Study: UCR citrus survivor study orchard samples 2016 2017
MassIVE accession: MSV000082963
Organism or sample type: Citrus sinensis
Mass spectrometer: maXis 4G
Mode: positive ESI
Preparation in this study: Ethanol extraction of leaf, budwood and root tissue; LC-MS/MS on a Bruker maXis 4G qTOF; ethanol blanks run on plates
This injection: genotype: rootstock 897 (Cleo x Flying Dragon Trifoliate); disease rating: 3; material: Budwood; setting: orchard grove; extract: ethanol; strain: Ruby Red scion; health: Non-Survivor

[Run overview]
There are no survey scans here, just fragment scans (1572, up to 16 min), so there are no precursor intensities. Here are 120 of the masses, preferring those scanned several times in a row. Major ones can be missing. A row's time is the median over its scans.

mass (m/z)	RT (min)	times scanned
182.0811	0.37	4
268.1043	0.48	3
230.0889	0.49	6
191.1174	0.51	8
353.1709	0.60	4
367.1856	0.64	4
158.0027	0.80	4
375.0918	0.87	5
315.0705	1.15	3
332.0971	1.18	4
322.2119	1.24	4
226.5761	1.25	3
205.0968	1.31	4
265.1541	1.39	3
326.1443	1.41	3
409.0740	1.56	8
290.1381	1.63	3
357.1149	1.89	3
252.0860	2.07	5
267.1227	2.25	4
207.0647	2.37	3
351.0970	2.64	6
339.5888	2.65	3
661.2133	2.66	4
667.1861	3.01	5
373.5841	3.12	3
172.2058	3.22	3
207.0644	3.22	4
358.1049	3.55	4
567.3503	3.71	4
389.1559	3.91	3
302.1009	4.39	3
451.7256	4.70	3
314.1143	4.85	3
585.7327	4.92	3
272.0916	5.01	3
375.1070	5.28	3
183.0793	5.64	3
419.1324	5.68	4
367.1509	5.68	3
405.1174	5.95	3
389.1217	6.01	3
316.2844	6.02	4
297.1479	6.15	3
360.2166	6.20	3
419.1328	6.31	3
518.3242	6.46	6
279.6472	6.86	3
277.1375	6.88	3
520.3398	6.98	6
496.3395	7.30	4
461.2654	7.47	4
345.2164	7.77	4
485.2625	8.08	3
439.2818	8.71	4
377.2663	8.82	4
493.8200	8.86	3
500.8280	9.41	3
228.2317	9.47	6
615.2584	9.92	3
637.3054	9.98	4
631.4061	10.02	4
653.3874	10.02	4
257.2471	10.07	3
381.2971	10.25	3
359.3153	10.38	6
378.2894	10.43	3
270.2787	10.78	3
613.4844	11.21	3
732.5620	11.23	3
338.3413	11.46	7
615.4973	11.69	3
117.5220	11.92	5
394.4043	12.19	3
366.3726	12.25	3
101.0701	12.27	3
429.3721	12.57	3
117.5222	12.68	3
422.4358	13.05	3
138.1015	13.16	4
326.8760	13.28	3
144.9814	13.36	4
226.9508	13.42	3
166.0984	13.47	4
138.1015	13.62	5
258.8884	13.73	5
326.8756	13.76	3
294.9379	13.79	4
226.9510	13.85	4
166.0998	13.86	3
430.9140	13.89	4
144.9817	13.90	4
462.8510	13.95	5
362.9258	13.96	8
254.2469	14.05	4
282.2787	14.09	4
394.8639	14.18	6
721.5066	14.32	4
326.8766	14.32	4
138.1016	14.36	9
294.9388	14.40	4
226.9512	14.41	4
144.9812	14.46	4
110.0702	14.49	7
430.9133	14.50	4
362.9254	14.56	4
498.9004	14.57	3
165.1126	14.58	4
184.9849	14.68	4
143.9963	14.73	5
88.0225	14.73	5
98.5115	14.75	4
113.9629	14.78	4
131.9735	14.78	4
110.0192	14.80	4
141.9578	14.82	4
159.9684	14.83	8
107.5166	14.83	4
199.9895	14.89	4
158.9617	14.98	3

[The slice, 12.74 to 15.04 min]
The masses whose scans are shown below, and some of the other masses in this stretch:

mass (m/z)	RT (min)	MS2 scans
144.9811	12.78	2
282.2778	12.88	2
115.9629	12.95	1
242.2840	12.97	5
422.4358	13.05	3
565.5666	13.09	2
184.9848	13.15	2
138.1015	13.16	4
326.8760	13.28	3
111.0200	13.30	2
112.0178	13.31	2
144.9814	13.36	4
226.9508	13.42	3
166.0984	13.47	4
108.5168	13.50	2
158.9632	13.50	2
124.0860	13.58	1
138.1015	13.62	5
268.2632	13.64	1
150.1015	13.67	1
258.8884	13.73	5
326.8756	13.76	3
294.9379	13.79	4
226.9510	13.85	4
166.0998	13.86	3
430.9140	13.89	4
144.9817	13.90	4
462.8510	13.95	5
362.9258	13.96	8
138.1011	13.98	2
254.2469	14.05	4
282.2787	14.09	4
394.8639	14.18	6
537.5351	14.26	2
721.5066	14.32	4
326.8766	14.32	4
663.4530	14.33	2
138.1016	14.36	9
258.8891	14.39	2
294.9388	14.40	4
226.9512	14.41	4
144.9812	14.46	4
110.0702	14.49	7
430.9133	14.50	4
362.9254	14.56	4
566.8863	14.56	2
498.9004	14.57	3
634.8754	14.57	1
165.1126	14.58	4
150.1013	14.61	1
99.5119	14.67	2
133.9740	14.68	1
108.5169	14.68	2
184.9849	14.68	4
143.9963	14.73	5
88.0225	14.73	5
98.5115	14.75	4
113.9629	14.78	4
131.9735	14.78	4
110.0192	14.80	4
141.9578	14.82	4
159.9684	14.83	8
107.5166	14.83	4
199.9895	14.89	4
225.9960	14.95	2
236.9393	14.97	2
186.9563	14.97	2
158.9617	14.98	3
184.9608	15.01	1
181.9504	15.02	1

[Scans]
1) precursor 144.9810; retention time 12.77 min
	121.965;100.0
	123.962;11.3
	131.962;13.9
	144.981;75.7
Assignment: Reads as inorganic or metal-containing ion.

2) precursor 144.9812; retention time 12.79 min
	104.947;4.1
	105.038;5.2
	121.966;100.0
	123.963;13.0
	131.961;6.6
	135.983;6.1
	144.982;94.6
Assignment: Reads as inorganic or metal-containing ion.

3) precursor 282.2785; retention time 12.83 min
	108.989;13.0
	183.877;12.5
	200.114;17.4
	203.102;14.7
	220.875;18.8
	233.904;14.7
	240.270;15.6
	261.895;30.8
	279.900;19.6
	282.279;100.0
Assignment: Best ion formula, uncertain: C18H36NO+. Much of the strong signal is not assigned to this ion.

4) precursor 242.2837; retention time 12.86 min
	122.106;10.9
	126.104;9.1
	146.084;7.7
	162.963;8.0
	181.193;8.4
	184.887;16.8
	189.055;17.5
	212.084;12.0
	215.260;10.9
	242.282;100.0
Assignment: Best ion formula, uncertain: C16H36N+.

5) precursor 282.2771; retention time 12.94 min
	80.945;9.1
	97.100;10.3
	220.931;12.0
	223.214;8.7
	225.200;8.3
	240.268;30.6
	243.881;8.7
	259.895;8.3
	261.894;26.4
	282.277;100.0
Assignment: Best ion formula, uncertain: C18H36NO+. A better scan would help confirm this.

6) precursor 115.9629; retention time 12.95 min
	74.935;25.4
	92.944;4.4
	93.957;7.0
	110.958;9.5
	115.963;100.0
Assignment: Reads as inorganic or metal-containing ion. A better scan would help confirm this.

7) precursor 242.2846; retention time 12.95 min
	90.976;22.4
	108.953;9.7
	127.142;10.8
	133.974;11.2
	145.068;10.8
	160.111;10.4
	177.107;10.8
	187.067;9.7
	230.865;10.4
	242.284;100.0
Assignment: Best ion formula, uncertain: C16H36N+.

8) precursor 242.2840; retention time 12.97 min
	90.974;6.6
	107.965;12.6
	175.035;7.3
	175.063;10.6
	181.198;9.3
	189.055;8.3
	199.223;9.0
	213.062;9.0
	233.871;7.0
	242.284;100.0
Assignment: Best ion formula, uncertain: C16H36N+.

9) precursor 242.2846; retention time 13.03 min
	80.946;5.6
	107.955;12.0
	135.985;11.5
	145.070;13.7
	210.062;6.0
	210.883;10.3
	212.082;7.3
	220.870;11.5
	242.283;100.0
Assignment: Best ion formula, uncertain: C16H36N+.

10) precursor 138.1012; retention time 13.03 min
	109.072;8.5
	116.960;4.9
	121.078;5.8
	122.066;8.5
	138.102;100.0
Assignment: The ion is C7H12N3+. A better scan would help confirm this.

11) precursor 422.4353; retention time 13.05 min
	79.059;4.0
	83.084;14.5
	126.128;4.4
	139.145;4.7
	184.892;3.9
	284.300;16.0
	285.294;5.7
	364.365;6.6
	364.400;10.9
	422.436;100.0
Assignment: Best ion formula, uncertain: C28H56NO+. A better scan would help confirm this.

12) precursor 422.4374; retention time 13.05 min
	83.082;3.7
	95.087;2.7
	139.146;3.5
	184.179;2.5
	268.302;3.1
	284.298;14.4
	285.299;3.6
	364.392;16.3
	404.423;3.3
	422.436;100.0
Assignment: Best ion formula, uncertain: C28H56NO+. A better scan would help confirm this.

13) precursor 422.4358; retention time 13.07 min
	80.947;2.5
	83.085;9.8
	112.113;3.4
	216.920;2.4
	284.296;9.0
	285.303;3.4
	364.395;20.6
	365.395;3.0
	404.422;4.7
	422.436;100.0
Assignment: Best ion formula, uncertain: C28H56NO+.
Assigned peaks: 422.436 C28H56NO+ precursor | 404.422 C28H54N+ loss of H2O | 364.395 C25H50N+ loss of C3H6O | 284.296 C18H38NO+ | 112.113 C7H14N+ | 83.085 C6H11+

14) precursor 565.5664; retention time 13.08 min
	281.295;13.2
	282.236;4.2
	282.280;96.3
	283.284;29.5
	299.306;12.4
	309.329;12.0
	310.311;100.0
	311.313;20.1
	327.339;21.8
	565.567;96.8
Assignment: [M+H]+ of C36H72N2O2; probably N-[2-(hexadecanoylamino)ethyl]octadecanamide, CCCCCCCCCCCCCCCCCC(=O)NCCNC(=O)CCCCCCCCCCCCCCC or a near isomer.
Assigned peaks: 565.567 C36H73N2O2+ precursor | 327.339 C20H43N2O+ | 310.311 C20H40NO+ | 299.306 C18H39N2O+ | 282.280 C18H36NO+ | 281.295 C18H37N2+

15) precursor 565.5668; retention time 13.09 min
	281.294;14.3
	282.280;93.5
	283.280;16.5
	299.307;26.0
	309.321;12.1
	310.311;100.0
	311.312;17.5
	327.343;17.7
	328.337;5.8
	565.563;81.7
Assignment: [M+H]+ of C36H72N2O2; probably N-[2-(hexadecanoylamino)ethyl]octadecanamide, CCCCCCCCCCCCCCCCCC(=O)NCCNC(=O)CCCCCCCCCCCCCCC or a near isomer. A better scan would help confirm this.
Assigned peaks: 565.563 C36H73N2O2+ precursor | 310.311 C20H40NO+ | 299.307 C18H39N2O+ | 282.280 C18H36NO+ | 281.294 C18H37N2+

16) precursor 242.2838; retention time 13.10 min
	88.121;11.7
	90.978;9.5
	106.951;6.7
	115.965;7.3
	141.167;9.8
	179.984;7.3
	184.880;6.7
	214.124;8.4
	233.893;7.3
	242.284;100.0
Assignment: Best ion formula, uncertain: C16H36N+.

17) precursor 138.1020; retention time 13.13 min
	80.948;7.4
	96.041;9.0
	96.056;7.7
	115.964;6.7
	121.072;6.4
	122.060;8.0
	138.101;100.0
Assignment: Best ion formula, uncertain: C7H12N3+.

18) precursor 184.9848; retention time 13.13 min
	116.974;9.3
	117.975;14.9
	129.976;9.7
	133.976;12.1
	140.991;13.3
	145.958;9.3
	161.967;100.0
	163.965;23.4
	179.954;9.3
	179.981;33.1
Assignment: Reads as inorganic or metal-containing ion.

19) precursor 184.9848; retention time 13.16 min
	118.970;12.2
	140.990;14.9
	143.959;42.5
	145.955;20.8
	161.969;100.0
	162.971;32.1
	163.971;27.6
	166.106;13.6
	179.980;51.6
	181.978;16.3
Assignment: Reads as inorganic or metal-containing ion. A better scan would help confirm this.

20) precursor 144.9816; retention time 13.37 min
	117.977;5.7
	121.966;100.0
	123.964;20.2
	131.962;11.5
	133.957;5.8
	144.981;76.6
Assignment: Reads as inorganic or metal-containing ion.

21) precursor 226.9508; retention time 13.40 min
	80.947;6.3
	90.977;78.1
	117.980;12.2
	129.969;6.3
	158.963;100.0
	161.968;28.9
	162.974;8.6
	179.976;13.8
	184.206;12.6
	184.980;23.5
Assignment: Reads as salt cluster ion.

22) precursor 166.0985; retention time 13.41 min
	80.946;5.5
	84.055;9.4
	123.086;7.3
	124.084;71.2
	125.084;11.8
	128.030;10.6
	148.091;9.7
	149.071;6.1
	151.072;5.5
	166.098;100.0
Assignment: Best ion formula, uncertain: C8H12N3O+. A better scan would help confirm this.

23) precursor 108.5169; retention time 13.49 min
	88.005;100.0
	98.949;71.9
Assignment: Reads as inorganic or metal-containing ion. A better scan would help confirm this.

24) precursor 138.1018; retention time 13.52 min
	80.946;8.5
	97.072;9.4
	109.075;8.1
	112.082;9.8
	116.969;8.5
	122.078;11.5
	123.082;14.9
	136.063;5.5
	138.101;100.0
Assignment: Best ion formula, uncertain: C7H12N3+. A better scan would help confirm this.

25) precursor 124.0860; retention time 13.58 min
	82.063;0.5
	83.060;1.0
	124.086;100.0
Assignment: Best ion formula, uncertain: C6H10N3+. May be an in-source fragment.
Assigned peaks: 124.086 C6H10N3+ precursor | 83.060 C4H7N2+ loss of C2H3N | 82.063 C5H8N+ loss of CH2N2

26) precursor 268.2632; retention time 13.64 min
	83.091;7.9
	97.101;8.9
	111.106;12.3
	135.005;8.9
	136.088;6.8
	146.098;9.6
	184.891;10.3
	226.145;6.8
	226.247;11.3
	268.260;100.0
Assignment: Best ion formula, uncertain: C17H34NO+. A better scan would help confirm this.

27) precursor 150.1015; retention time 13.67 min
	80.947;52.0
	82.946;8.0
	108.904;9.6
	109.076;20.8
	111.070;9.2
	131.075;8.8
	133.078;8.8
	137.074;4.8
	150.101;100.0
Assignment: The ion is C8H12N3+.

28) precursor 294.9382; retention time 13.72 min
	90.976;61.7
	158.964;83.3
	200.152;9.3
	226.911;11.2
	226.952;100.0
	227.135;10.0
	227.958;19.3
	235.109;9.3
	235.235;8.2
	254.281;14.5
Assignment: Reads as salt cluster ion.

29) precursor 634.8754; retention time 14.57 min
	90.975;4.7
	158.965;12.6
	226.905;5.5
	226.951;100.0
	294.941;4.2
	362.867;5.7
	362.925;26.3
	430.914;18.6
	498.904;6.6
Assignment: Reads as salt cluster ion.

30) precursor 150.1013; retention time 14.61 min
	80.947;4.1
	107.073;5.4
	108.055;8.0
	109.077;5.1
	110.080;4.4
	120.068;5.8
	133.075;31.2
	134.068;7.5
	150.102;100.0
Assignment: Best ion formula, uncertain: C8H12N3+.
Assigned peaks: 150.102 C8H12N3+ precursor | 133.075 C8H9N2+ loss of NH3 | 109.077 C6H9N2+ loss of C2H3N | 108.055 C5H6N3+ loss of C3H6

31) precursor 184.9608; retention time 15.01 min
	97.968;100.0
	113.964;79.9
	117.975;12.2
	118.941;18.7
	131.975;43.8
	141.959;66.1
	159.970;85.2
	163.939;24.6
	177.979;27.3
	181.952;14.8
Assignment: Reads as inorganic or metal-containing ion.

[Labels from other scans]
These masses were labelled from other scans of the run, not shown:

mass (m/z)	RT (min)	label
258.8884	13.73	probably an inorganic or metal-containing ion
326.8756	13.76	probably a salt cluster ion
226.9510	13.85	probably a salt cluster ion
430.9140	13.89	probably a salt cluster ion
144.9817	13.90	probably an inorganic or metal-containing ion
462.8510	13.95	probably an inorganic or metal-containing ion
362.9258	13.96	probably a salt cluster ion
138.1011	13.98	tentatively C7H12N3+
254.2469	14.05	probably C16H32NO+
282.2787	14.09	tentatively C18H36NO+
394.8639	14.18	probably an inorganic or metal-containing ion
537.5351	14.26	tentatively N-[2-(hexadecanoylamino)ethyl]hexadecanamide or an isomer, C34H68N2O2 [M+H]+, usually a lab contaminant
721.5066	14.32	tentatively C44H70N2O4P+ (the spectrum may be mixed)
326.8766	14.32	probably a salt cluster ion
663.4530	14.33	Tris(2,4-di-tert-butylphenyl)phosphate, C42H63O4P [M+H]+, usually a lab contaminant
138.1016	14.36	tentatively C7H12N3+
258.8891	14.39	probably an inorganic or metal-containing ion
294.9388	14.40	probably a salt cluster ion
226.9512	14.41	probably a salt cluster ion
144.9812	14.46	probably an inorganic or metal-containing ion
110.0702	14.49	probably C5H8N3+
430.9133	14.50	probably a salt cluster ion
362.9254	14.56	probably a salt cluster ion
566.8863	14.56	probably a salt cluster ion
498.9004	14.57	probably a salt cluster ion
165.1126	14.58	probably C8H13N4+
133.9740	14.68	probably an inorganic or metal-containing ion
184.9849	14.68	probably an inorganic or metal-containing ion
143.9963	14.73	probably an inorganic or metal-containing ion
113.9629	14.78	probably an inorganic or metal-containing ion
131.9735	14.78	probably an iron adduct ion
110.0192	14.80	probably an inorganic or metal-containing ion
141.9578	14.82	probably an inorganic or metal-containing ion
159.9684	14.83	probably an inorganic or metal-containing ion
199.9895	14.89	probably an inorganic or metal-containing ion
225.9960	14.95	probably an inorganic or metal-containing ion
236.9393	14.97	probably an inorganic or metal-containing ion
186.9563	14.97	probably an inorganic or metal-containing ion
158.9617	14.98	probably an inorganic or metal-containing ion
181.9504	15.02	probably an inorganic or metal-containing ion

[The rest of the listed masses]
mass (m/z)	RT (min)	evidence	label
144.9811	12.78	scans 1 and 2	probably an inorganic or metal-containing ion
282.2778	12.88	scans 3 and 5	tentatively C18H36NO+ (the spectrum may be mixed)
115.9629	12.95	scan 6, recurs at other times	probably an inorganic or metal-containing ion (perhaps background, or a peak's tail)
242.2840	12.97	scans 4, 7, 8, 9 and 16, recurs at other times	tentatively C16H36N+ (perhaps background, or a peak's tail)
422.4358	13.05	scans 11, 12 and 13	tentatively C28H56NO+
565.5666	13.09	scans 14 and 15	likely N-[2-(hexadecanoylamino)ethyl]octadecanamide or an isomer, C36H72N2O2 [M+H]+, usually a lab contaminant
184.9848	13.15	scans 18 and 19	probably an inorganic or metal-containing ion
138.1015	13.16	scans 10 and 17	probably C7H12N3+
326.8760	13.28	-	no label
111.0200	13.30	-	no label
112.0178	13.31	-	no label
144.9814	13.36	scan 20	probably an inorganic or metal-containing ion
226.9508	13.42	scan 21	probably a salt cluster ion
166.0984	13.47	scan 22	tentatively C8H12N3O+
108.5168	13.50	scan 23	probably an inorganic or metal-containing ion
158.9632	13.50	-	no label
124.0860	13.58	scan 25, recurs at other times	tentatively C6H10N3+ (perhaps background, or a peak's tail)
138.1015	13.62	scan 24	tentatively C7H12N3+
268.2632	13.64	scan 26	tentatively C17H34NO+
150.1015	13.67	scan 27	probably C8H12N3+
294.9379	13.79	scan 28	probably a salt cluster ion
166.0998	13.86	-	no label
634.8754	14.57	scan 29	probably a salt cluster ion
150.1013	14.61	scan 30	tentatively C8H12N3+
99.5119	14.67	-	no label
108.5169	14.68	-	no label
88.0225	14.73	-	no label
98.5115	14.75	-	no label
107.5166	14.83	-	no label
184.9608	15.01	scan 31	probably an inorganic or metal-containing ion